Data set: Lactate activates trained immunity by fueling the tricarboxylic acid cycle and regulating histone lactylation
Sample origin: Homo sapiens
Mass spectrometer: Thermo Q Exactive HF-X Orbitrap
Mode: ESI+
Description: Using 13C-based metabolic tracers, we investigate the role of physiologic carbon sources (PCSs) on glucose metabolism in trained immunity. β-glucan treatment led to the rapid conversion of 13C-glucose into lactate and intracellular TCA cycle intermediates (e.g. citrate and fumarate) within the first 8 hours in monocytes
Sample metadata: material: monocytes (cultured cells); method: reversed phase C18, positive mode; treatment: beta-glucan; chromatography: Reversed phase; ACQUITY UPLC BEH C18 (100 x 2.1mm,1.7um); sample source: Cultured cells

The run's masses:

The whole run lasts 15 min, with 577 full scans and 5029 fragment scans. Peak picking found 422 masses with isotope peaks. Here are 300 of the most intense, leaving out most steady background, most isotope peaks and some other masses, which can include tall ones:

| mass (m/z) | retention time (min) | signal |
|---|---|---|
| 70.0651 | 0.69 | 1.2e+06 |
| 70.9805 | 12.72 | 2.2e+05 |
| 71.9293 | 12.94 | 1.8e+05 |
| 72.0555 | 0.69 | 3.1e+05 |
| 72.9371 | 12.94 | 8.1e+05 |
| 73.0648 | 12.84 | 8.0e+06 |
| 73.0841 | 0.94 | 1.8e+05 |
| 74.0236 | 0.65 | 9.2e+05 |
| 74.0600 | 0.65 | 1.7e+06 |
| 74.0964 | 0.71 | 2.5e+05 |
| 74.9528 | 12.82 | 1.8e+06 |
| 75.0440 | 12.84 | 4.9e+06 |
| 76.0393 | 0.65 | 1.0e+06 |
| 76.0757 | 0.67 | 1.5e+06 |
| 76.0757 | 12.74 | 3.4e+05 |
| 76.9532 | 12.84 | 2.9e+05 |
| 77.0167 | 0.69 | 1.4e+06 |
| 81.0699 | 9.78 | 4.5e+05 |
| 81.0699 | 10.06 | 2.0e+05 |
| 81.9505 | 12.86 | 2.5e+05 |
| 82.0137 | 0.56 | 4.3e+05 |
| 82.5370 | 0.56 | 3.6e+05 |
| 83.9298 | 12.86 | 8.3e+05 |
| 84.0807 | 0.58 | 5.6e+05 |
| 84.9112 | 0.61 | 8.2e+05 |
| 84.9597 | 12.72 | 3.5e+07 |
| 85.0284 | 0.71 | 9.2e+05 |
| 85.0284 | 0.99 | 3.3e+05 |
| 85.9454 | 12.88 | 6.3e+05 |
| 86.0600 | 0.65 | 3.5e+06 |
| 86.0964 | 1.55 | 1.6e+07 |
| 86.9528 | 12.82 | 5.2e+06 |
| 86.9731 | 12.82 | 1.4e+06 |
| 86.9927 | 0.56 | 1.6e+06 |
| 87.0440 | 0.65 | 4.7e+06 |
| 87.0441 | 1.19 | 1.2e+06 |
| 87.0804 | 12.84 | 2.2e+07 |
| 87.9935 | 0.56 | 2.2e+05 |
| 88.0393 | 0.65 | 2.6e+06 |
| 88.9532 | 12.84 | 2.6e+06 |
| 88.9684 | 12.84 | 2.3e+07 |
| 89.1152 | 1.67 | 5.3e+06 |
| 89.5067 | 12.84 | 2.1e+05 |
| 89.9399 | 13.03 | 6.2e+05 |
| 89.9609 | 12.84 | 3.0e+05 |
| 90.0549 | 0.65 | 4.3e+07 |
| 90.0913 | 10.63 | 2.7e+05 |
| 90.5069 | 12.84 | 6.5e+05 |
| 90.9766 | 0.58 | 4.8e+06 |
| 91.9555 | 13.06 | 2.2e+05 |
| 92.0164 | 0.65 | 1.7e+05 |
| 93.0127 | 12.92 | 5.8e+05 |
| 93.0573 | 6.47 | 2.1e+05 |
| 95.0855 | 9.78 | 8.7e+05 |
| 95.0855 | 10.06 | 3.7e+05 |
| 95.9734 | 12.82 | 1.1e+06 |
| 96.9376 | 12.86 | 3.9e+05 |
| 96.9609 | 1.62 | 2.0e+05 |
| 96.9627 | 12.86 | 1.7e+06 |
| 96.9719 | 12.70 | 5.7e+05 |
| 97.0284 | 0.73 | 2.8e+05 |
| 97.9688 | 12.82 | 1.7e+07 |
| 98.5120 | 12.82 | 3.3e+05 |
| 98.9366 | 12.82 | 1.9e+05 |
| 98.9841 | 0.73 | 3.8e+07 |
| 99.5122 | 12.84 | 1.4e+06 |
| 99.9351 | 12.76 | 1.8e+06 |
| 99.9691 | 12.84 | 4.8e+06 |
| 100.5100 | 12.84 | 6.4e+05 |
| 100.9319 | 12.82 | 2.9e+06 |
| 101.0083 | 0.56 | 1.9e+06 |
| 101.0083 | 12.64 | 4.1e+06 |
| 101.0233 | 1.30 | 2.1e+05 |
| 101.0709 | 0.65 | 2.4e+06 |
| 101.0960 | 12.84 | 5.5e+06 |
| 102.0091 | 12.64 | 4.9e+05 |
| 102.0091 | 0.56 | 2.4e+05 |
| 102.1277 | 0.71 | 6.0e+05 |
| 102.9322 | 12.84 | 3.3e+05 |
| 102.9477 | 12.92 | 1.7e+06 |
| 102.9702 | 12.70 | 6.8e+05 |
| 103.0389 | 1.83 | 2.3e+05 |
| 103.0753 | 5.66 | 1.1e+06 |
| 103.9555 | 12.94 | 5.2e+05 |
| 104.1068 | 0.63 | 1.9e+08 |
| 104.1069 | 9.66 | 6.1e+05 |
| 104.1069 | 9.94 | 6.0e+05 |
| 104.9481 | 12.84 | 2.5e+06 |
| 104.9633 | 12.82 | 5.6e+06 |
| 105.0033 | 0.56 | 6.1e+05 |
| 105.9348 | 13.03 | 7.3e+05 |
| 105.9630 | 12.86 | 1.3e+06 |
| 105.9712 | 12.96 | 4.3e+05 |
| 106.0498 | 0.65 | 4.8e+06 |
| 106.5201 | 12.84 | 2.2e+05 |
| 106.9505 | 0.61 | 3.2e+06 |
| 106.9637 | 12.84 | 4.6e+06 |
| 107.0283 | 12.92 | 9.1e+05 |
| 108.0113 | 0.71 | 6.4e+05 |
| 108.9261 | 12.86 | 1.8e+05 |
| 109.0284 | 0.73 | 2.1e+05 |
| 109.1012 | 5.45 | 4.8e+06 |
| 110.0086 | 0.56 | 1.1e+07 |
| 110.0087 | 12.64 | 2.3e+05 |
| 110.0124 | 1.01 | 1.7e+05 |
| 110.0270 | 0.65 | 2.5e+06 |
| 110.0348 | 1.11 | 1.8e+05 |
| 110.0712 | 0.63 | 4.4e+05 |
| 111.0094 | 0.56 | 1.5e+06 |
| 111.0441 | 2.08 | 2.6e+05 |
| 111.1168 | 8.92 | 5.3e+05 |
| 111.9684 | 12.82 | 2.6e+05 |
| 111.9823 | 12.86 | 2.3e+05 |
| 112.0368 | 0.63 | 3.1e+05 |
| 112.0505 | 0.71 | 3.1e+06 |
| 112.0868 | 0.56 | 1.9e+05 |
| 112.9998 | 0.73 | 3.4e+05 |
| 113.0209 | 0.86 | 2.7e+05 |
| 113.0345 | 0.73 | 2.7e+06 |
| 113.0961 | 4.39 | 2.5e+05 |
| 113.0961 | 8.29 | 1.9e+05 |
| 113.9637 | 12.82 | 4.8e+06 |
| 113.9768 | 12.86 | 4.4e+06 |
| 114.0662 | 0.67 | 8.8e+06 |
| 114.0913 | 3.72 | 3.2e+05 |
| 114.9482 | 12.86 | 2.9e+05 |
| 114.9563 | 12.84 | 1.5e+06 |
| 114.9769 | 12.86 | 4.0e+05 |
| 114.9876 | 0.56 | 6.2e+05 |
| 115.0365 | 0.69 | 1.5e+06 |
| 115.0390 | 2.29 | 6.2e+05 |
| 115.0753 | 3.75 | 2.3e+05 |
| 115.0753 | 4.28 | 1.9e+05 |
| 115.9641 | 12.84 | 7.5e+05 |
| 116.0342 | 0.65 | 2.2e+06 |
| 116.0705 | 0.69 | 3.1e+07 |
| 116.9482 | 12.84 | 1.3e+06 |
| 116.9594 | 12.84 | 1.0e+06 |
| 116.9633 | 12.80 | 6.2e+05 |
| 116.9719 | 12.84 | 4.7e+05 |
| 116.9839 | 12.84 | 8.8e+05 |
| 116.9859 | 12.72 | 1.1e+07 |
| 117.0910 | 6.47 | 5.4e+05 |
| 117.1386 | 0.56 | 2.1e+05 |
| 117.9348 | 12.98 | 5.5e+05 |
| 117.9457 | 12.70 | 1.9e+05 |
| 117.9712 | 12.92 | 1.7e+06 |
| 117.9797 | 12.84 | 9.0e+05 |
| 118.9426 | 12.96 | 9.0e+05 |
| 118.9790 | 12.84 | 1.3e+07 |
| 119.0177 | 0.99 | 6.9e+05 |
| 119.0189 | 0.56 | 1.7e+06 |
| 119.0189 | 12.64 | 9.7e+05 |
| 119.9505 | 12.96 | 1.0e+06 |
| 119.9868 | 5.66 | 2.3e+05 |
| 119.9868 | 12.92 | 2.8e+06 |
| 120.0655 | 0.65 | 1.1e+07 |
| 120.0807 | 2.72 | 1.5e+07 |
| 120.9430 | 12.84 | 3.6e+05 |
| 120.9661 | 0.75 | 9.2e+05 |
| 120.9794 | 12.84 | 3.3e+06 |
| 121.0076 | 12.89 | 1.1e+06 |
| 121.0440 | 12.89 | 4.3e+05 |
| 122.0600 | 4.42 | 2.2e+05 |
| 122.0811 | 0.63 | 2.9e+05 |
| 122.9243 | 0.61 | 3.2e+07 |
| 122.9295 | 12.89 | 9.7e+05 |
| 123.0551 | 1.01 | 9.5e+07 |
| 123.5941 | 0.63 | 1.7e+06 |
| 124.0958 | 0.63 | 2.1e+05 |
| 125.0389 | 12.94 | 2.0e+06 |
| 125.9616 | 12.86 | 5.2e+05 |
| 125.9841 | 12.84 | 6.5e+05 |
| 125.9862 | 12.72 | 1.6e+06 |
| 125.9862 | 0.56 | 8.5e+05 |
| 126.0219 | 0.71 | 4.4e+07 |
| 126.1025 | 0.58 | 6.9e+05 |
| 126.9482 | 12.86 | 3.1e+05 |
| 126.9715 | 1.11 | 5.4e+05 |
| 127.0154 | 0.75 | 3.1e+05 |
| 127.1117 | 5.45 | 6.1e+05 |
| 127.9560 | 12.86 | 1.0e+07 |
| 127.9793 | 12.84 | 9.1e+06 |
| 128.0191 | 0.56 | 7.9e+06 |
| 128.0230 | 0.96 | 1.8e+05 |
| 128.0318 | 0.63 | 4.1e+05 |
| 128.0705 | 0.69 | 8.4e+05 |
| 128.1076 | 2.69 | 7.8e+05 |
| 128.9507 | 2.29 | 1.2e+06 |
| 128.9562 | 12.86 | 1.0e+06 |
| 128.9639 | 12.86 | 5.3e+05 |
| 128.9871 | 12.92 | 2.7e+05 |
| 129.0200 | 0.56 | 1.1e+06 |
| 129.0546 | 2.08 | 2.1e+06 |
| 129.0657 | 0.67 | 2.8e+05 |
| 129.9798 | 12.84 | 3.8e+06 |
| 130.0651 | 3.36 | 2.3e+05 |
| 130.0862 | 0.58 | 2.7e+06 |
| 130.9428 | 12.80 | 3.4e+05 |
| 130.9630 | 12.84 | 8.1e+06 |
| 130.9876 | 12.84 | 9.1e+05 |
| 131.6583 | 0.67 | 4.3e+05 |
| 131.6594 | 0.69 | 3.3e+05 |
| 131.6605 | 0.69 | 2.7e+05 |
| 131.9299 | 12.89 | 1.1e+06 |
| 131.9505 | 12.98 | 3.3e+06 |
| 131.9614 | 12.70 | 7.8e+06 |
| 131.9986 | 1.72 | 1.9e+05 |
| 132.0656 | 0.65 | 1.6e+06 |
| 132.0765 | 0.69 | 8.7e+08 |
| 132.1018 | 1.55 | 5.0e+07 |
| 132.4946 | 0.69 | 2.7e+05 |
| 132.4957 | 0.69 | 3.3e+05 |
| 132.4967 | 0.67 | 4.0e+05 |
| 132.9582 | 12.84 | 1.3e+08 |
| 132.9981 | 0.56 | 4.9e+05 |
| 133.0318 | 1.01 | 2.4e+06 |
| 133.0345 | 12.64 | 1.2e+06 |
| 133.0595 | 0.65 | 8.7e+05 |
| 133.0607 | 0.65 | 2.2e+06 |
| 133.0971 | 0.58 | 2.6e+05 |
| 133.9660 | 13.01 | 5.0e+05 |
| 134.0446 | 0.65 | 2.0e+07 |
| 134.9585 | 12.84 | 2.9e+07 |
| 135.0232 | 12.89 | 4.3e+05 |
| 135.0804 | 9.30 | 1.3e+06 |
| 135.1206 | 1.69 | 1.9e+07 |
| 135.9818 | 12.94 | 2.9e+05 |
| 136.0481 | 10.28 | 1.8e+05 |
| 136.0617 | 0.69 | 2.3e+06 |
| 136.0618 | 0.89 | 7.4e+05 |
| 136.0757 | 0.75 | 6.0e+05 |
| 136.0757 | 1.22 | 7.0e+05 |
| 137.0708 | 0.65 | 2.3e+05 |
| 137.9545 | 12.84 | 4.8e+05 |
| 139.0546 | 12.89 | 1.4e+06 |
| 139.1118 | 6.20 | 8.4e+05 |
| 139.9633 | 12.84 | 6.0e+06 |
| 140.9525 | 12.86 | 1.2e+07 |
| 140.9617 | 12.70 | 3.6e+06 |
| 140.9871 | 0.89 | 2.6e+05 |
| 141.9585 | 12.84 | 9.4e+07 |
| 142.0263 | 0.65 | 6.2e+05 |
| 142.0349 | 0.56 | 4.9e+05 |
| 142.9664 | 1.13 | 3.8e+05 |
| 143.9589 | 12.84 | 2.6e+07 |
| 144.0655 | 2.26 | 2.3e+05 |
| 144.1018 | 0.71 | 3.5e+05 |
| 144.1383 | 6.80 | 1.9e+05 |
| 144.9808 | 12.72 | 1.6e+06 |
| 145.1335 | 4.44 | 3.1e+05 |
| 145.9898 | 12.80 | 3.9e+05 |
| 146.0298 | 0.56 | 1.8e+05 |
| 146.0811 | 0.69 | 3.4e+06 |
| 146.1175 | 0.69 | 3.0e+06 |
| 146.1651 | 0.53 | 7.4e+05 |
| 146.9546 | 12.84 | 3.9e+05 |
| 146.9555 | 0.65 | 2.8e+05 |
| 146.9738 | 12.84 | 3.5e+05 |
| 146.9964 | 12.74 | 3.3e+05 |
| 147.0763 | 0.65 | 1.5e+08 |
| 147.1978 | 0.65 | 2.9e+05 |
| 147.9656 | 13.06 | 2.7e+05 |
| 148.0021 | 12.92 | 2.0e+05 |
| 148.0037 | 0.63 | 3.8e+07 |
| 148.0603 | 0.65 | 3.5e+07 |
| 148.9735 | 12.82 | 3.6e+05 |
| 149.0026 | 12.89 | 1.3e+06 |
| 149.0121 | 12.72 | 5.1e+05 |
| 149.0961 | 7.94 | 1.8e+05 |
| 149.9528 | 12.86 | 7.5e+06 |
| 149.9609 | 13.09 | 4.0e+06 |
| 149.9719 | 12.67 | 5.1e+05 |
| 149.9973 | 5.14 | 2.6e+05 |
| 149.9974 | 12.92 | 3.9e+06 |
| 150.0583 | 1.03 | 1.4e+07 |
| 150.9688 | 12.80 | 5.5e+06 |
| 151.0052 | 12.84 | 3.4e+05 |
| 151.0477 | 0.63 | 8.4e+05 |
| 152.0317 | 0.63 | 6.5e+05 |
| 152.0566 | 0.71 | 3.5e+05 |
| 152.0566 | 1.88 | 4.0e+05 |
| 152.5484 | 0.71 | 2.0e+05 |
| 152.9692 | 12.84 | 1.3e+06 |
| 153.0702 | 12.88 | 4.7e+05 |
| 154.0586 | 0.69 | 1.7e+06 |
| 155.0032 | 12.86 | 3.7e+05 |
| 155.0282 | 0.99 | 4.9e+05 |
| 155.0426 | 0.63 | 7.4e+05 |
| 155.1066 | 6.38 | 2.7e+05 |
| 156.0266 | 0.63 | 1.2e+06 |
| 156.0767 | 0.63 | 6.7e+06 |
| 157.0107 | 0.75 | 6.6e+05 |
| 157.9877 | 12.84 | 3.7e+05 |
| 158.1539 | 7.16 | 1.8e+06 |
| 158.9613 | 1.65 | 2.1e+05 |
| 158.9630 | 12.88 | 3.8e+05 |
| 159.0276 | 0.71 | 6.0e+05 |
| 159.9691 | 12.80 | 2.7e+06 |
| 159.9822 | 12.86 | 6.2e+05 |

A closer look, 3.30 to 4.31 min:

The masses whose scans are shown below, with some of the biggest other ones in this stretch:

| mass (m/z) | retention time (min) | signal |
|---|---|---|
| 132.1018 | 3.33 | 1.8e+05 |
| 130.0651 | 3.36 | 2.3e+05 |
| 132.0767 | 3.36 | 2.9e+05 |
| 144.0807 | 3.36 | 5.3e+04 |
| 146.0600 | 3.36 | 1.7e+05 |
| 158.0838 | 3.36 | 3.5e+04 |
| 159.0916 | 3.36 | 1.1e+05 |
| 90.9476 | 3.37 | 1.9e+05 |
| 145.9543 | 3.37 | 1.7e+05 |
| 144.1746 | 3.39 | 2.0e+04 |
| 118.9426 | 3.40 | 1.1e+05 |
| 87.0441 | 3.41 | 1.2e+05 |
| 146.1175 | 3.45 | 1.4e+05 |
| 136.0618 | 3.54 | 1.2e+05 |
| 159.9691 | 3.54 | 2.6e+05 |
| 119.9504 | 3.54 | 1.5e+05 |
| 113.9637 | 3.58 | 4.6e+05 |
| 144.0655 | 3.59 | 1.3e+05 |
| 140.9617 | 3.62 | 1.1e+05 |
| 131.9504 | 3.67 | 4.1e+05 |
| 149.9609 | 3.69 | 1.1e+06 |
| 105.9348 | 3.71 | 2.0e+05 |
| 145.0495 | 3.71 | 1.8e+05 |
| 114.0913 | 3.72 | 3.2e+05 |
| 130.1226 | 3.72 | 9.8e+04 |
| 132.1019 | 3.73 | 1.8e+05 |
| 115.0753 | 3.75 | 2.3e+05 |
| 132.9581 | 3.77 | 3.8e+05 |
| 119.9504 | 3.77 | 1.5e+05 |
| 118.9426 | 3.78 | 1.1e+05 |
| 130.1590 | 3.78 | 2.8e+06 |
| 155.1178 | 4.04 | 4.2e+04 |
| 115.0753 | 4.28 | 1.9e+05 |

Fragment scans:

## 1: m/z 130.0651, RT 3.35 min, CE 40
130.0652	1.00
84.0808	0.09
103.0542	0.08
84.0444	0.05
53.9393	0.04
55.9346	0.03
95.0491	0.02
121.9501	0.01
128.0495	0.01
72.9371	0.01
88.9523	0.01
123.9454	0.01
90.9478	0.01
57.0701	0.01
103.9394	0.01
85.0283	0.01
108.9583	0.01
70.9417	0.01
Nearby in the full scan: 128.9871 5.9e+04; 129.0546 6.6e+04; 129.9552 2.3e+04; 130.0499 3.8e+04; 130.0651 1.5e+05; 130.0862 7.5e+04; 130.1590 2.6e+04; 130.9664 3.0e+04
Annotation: Ion formula probably C9H8N+. The spectrum may be mixed.

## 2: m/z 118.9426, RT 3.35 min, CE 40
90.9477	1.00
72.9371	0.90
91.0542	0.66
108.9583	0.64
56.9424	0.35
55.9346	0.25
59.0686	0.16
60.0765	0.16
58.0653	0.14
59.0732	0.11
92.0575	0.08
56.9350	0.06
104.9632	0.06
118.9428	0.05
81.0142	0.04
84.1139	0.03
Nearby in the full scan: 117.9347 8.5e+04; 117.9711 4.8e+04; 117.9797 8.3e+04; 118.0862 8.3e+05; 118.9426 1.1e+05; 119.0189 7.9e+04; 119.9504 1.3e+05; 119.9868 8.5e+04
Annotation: Likely inorganic or metal-containing ion. The spectrum may be mixed.

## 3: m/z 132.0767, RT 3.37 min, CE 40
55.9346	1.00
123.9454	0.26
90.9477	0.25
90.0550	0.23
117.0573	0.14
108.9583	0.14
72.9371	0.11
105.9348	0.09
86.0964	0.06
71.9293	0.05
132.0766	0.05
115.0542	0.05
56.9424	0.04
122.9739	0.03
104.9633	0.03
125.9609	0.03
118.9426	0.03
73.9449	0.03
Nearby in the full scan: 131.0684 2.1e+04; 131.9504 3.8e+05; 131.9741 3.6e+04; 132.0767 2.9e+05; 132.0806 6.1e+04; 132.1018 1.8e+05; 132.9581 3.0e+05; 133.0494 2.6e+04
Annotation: Likely inorganic or metal-containing ion. The spectrum may be mixed.

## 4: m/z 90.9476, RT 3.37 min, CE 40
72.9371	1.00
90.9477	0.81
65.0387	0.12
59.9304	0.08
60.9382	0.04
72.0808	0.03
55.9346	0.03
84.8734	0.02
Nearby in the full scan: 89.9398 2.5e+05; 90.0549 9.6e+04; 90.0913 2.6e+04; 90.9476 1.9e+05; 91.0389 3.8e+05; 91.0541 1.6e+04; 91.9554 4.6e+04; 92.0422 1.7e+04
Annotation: Precursor loses H2O to 72.9371. No formula scored well. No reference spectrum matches. The spectrum may be mixed.

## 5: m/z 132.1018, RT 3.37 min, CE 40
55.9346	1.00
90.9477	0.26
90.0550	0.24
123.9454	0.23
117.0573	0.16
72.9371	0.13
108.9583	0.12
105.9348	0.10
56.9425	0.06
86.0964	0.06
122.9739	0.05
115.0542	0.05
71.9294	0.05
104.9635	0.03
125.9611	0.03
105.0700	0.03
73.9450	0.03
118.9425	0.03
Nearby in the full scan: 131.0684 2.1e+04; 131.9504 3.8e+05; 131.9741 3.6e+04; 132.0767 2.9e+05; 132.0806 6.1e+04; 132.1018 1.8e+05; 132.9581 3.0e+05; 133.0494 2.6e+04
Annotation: The ion is C6H14NO2+. Some main peaks are unassigned, so the spectrum may be mixed. The spectrum may be mixed.

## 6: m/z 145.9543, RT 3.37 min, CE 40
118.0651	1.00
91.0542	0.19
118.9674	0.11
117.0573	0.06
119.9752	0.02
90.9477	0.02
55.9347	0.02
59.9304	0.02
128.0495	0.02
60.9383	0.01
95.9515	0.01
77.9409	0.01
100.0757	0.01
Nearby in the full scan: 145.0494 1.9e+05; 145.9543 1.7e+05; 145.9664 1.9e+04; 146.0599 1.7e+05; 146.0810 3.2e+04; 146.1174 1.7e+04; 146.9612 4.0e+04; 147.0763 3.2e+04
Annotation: Likely inorganic or metal-containing ion. This scan alone may not settle the call. The spectrum may be mixed.

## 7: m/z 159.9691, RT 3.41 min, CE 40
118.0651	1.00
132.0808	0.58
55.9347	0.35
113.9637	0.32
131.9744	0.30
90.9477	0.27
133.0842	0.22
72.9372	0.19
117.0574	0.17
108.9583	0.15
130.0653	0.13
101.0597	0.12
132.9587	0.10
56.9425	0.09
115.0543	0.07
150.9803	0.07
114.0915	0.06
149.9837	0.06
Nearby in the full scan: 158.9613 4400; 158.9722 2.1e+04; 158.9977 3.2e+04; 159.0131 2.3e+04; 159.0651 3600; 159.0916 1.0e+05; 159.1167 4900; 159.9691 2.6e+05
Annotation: Likely inorganic or metal-containing ion. This scan alone may not settle the call.

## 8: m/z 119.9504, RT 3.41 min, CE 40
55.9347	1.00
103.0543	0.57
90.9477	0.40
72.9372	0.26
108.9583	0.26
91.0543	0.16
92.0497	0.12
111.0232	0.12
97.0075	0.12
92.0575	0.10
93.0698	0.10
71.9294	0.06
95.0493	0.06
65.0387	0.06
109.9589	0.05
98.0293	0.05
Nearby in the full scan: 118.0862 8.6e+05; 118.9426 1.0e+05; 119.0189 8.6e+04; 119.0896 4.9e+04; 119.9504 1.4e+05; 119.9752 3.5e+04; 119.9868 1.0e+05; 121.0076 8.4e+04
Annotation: Reads as iron adduct ion (FeCH4O3+). The spectrum may be mixed.

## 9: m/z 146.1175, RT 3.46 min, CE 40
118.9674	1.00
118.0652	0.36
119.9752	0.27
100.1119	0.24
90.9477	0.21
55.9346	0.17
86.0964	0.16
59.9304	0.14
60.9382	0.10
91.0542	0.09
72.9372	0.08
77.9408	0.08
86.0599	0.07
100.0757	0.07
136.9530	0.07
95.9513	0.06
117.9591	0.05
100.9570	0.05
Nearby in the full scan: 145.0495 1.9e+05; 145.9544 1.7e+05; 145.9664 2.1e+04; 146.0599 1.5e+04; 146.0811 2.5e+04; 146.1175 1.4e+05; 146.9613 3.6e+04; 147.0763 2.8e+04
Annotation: Ion formula probably C7H16NO2+. Some main peaks are unassigned, so the spectrum may be mixed. The spectrum may be mixed.

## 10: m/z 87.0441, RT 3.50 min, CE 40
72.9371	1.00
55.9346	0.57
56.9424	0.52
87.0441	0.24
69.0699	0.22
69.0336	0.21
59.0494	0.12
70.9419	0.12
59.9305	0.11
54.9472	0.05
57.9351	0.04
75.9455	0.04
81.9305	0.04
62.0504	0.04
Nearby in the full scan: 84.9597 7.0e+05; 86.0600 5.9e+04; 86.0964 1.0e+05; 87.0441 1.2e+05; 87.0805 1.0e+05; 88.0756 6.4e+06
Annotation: Ion C4H7O2+, likely [M+H]+ of C4H6O2; structure open. Some main peaks are unassigned, so the spectrum may be mixed. The spectrum may be mixed.

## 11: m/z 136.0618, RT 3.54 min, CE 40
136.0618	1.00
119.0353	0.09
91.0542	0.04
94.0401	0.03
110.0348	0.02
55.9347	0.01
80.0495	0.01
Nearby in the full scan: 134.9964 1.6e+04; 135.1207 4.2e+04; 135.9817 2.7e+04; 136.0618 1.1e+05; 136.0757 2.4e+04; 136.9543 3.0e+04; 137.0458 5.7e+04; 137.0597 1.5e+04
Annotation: The ion is C5H6N5+. Class: Imidazopyrimidines.
Assigned peaks: 136.0618 = C5H6N5+ (precursor) | 119.0353 = C5H3N4+ (loss of NH3) | 94.0401 = C4H4N3+ (loss of CH2N2)

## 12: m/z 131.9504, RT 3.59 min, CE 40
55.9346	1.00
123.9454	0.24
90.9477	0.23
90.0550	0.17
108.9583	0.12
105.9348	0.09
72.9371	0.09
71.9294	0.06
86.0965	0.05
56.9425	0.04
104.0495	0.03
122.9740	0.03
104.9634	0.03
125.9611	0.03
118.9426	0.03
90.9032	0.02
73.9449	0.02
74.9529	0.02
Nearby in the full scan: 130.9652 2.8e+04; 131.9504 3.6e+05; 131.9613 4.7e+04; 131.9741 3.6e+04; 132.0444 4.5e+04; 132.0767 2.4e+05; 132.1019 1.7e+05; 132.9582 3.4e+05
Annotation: Likely inorganic or metal-containing ion. The spectrum may be mixed.

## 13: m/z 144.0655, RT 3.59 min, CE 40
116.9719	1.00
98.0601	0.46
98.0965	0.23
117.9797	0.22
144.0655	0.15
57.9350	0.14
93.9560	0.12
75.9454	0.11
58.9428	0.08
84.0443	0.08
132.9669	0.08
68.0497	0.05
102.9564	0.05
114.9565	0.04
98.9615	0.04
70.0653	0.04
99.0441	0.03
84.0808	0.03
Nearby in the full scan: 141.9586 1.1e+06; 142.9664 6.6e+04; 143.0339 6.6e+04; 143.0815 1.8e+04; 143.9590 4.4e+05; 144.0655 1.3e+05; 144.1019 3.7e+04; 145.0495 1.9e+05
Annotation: The ion is C6H10NO3+. Another ion of the same compound would help confirm this. Some main peaks are unassigned, so the spectrum may be mixed. The spectrum may be mixed.

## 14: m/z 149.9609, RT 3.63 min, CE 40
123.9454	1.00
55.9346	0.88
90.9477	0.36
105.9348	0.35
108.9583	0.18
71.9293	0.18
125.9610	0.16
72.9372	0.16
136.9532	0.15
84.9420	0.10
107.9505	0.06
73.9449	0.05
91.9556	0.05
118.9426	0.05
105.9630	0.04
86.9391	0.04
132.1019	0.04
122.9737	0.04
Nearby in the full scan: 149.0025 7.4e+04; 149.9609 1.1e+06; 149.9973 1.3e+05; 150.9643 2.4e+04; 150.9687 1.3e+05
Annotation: Likely inorganic or metal-containing ion.

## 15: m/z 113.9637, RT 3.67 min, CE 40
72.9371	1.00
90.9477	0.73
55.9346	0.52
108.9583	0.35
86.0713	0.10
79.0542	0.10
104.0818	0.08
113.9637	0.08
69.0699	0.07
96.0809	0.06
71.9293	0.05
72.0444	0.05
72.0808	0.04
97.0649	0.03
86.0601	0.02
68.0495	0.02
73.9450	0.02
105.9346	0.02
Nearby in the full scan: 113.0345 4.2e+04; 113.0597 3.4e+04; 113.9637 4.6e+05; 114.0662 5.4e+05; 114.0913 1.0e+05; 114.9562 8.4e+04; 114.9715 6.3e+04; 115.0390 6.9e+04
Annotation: Likely inorganic or metal-containing ion. The spectrum may be mixed.

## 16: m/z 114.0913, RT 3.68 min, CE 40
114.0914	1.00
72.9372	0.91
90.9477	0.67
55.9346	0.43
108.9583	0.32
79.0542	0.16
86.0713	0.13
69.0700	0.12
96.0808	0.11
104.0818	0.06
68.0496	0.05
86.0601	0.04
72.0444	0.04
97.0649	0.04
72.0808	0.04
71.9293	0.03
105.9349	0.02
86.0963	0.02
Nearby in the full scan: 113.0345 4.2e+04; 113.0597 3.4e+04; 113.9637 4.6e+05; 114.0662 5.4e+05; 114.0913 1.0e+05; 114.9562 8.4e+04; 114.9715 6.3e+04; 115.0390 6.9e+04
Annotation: Ion C6H12NO+, likely [M+H]+ of C6H11NO; structure open. The spectrum may be mixed.

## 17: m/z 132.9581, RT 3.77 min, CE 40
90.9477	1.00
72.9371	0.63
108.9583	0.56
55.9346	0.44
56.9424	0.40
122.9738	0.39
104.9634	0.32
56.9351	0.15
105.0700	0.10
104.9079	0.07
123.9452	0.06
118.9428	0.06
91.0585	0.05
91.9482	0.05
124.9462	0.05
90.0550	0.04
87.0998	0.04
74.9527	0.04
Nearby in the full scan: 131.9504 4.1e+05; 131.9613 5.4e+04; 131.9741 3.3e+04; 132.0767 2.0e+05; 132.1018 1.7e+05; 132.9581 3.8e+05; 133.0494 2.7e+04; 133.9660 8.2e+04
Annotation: Likely inorganic or metal-containing ion.

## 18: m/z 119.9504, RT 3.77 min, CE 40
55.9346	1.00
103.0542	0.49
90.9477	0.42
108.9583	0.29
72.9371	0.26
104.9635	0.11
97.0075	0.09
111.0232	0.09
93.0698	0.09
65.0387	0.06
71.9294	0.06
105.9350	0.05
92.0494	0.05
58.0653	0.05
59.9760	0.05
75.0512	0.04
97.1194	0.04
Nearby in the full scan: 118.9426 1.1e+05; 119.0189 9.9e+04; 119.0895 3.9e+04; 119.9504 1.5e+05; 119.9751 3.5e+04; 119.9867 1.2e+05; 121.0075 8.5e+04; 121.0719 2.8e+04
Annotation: Reads as iron adduct ion (FeCH4O3+). The spectrum may be mixed.

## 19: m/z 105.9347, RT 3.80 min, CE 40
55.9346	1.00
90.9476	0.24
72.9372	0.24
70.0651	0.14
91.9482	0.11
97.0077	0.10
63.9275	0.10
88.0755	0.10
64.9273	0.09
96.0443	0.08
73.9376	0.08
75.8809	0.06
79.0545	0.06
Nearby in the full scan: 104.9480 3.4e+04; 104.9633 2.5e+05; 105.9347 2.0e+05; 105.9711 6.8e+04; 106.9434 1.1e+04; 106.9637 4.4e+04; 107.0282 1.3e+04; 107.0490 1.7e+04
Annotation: Likely inorganic or metal-containing ion.

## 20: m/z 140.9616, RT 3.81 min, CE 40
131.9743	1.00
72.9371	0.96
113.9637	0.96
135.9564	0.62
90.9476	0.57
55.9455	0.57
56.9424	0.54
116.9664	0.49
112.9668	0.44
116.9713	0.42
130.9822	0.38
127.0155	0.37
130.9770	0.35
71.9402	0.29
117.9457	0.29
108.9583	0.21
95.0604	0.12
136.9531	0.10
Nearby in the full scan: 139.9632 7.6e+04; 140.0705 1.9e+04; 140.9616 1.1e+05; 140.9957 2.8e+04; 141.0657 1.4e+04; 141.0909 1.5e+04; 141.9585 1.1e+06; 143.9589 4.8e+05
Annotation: Likely inorganic or metal-containing ion.

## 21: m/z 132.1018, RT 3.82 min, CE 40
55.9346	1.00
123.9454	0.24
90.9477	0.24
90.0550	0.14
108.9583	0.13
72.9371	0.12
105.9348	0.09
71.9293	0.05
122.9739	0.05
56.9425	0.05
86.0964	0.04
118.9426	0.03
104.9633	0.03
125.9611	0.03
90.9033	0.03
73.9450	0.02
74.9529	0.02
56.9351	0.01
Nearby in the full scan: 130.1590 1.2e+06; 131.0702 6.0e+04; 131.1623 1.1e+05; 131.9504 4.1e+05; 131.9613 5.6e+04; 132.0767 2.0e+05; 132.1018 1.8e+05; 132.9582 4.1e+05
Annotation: The ion is C6H14NO2+. Some main peaks are unassigned, so the spectrum may be mixed. The spectrum may be mixed.

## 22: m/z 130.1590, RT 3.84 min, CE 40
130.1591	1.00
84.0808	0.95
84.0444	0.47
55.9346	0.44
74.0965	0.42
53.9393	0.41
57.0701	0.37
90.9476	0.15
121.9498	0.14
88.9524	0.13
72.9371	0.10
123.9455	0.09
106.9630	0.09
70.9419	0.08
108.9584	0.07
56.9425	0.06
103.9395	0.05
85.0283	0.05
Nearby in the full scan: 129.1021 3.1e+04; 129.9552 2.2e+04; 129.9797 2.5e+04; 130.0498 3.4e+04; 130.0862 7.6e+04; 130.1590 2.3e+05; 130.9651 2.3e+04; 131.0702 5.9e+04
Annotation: Ion formula probably C8H20N+. Some main peaks are unassigned, so the spectrum may be mixed.

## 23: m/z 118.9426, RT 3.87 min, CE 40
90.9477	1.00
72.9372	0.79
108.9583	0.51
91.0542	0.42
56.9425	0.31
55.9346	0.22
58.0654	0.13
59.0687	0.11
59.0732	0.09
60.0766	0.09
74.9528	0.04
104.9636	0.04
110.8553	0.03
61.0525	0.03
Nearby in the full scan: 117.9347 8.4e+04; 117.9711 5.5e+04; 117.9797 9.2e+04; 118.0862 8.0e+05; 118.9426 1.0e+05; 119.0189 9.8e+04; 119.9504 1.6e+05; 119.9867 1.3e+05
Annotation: Likely inorganic or metal-containing ion. The spectrum may be mixed.

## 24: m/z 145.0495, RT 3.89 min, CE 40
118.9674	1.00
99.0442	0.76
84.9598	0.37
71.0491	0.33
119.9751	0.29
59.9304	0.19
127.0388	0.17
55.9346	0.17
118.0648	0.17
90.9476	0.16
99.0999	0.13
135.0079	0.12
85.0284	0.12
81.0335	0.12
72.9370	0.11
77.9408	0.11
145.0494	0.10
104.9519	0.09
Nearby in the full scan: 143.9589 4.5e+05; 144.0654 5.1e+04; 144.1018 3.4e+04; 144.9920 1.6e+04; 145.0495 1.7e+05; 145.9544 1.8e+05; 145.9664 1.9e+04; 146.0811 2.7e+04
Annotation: The ion is C6H9O4+. Some main peaks are unassigned, so the spectrum may be mixed.

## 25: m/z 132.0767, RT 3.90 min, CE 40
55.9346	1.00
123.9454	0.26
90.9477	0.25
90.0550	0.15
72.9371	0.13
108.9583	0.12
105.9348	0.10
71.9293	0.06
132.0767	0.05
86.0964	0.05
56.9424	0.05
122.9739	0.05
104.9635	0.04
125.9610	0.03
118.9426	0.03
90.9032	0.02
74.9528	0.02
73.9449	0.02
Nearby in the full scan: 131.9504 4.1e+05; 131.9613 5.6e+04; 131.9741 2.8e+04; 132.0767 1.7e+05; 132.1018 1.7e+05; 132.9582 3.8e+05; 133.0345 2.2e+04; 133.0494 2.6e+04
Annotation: Likely inorganic or metal-containing ion. The spectrum may be mixed.

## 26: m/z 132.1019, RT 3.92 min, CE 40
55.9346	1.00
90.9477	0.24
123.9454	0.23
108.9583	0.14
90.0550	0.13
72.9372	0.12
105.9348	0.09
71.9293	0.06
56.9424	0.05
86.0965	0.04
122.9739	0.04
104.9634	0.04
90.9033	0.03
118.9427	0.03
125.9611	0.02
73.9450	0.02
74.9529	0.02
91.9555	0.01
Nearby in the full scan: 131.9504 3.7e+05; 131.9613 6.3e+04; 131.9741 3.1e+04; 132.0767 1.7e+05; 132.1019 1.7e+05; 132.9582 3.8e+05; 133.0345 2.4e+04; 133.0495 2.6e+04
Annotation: The ion is C6H14NO2+. Some main peaks are unassigned, so the spectrum may be mixed. The spectrum may be mixed.

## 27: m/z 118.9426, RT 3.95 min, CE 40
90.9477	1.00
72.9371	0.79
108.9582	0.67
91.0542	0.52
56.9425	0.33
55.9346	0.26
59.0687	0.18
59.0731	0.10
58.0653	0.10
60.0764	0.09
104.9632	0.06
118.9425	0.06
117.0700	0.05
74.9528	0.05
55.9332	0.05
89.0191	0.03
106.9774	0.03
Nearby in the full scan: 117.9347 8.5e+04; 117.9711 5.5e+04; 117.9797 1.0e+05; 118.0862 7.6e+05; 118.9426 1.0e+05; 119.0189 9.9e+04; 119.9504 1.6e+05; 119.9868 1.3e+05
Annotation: Likely inorganic or metal-containing ion. The spectrum may be mixed.

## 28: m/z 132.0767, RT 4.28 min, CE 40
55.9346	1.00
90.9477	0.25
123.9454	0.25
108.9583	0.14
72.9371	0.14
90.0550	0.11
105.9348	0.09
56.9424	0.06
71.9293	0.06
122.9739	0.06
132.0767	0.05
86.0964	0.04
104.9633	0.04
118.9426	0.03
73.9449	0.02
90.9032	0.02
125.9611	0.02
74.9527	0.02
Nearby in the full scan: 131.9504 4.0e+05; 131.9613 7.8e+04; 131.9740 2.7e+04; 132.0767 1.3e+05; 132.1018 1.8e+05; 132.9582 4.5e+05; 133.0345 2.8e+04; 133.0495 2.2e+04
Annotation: Likely inorganic or metal-containing ion. The spectrum may be mixed.

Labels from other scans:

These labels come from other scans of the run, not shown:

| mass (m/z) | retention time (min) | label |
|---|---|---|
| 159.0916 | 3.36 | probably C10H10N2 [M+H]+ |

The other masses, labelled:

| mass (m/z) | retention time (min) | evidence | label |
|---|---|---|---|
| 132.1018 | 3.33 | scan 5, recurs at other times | probably C6H14NO2+ (the spectrum may be mixed) (perhaps background, or a peak's tail) |
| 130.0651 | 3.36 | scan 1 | tentatively C9H8N+ (the spectrum may be mixed) |
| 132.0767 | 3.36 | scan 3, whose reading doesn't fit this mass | unassigned |
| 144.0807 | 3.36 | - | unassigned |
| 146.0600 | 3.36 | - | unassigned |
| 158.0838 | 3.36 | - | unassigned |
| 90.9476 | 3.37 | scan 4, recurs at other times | unassigned (perhaps background, or a peak's tail) |
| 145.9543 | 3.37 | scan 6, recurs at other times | probably an inorganic or metal-containing ion (perhaps background, or a peak's tail) |
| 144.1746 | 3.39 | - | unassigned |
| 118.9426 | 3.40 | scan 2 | probably an inorganic or metal-containing ion |
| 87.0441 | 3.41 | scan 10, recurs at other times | probably C4H6O2 [M+H]+ (the spectrum may be mixed) (perhaps background, or a peak's tail) |
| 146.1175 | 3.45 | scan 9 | tentatively C7H16NO2+ (the spectrum may be mixed) |
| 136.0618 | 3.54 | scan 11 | C5H6N5+ |
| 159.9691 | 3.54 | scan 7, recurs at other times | probably an inorganic or metal-containing ion (perhaps background, or a peak's tail) |
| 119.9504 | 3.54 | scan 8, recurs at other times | probably an iron adduct ion (perhaps background, or a peak's tail) |
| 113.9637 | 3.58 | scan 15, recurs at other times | probably an inorganic or metal-containing ion (perhaps background, or a peak's tail) |
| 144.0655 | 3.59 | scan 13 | probably C6H10NO3+ (the spectrum may be mixed) |
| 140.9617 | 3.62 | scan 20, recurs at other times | probably an inorganic or metal-containing ion (perhaps background, or a peak's tail) |
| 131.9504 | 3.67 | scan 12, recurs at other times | probably an inorganic or metal-containing ion (perhaps background, or a peak's tail) |
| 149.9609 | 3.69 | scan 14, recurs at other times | probably an inorganic or metal-containing ion (perhaps background, or a peak's tail) |
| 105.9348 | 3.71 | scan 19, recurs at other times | probably an inorganic or metal-containing ion (perhaps background, or a peak's tail) |
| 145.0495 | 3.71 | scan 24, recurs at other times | probably C6H9O4+ (the spectrum may be mixed) (perhaps background, or a peak's tail) |
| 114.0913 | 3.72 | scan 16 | probably C6H11NO [M+H]+ (the spectrum may be mixed) |
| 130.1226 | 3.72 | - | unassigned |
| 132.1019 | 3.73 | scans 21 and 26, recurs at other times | probably C6H14NO2+ (the spectrum may be mixed) (perhaps background, or a peak's tail) |
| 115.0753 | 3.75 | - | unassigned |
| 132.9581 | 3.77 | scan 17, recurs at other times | probably an inorganic or metal-containing ion (perhaps background, or a peak's tail) |
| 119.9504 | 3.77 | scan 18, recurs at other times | probably an iron adduct ion (perhaps background, or a peak's tail) |
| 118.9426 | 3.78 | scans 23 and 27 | probably an inorganic or metal-containing ion |
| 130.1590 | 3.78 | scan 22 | tentatively C8H20N+ (the spectrum may be mixed) |
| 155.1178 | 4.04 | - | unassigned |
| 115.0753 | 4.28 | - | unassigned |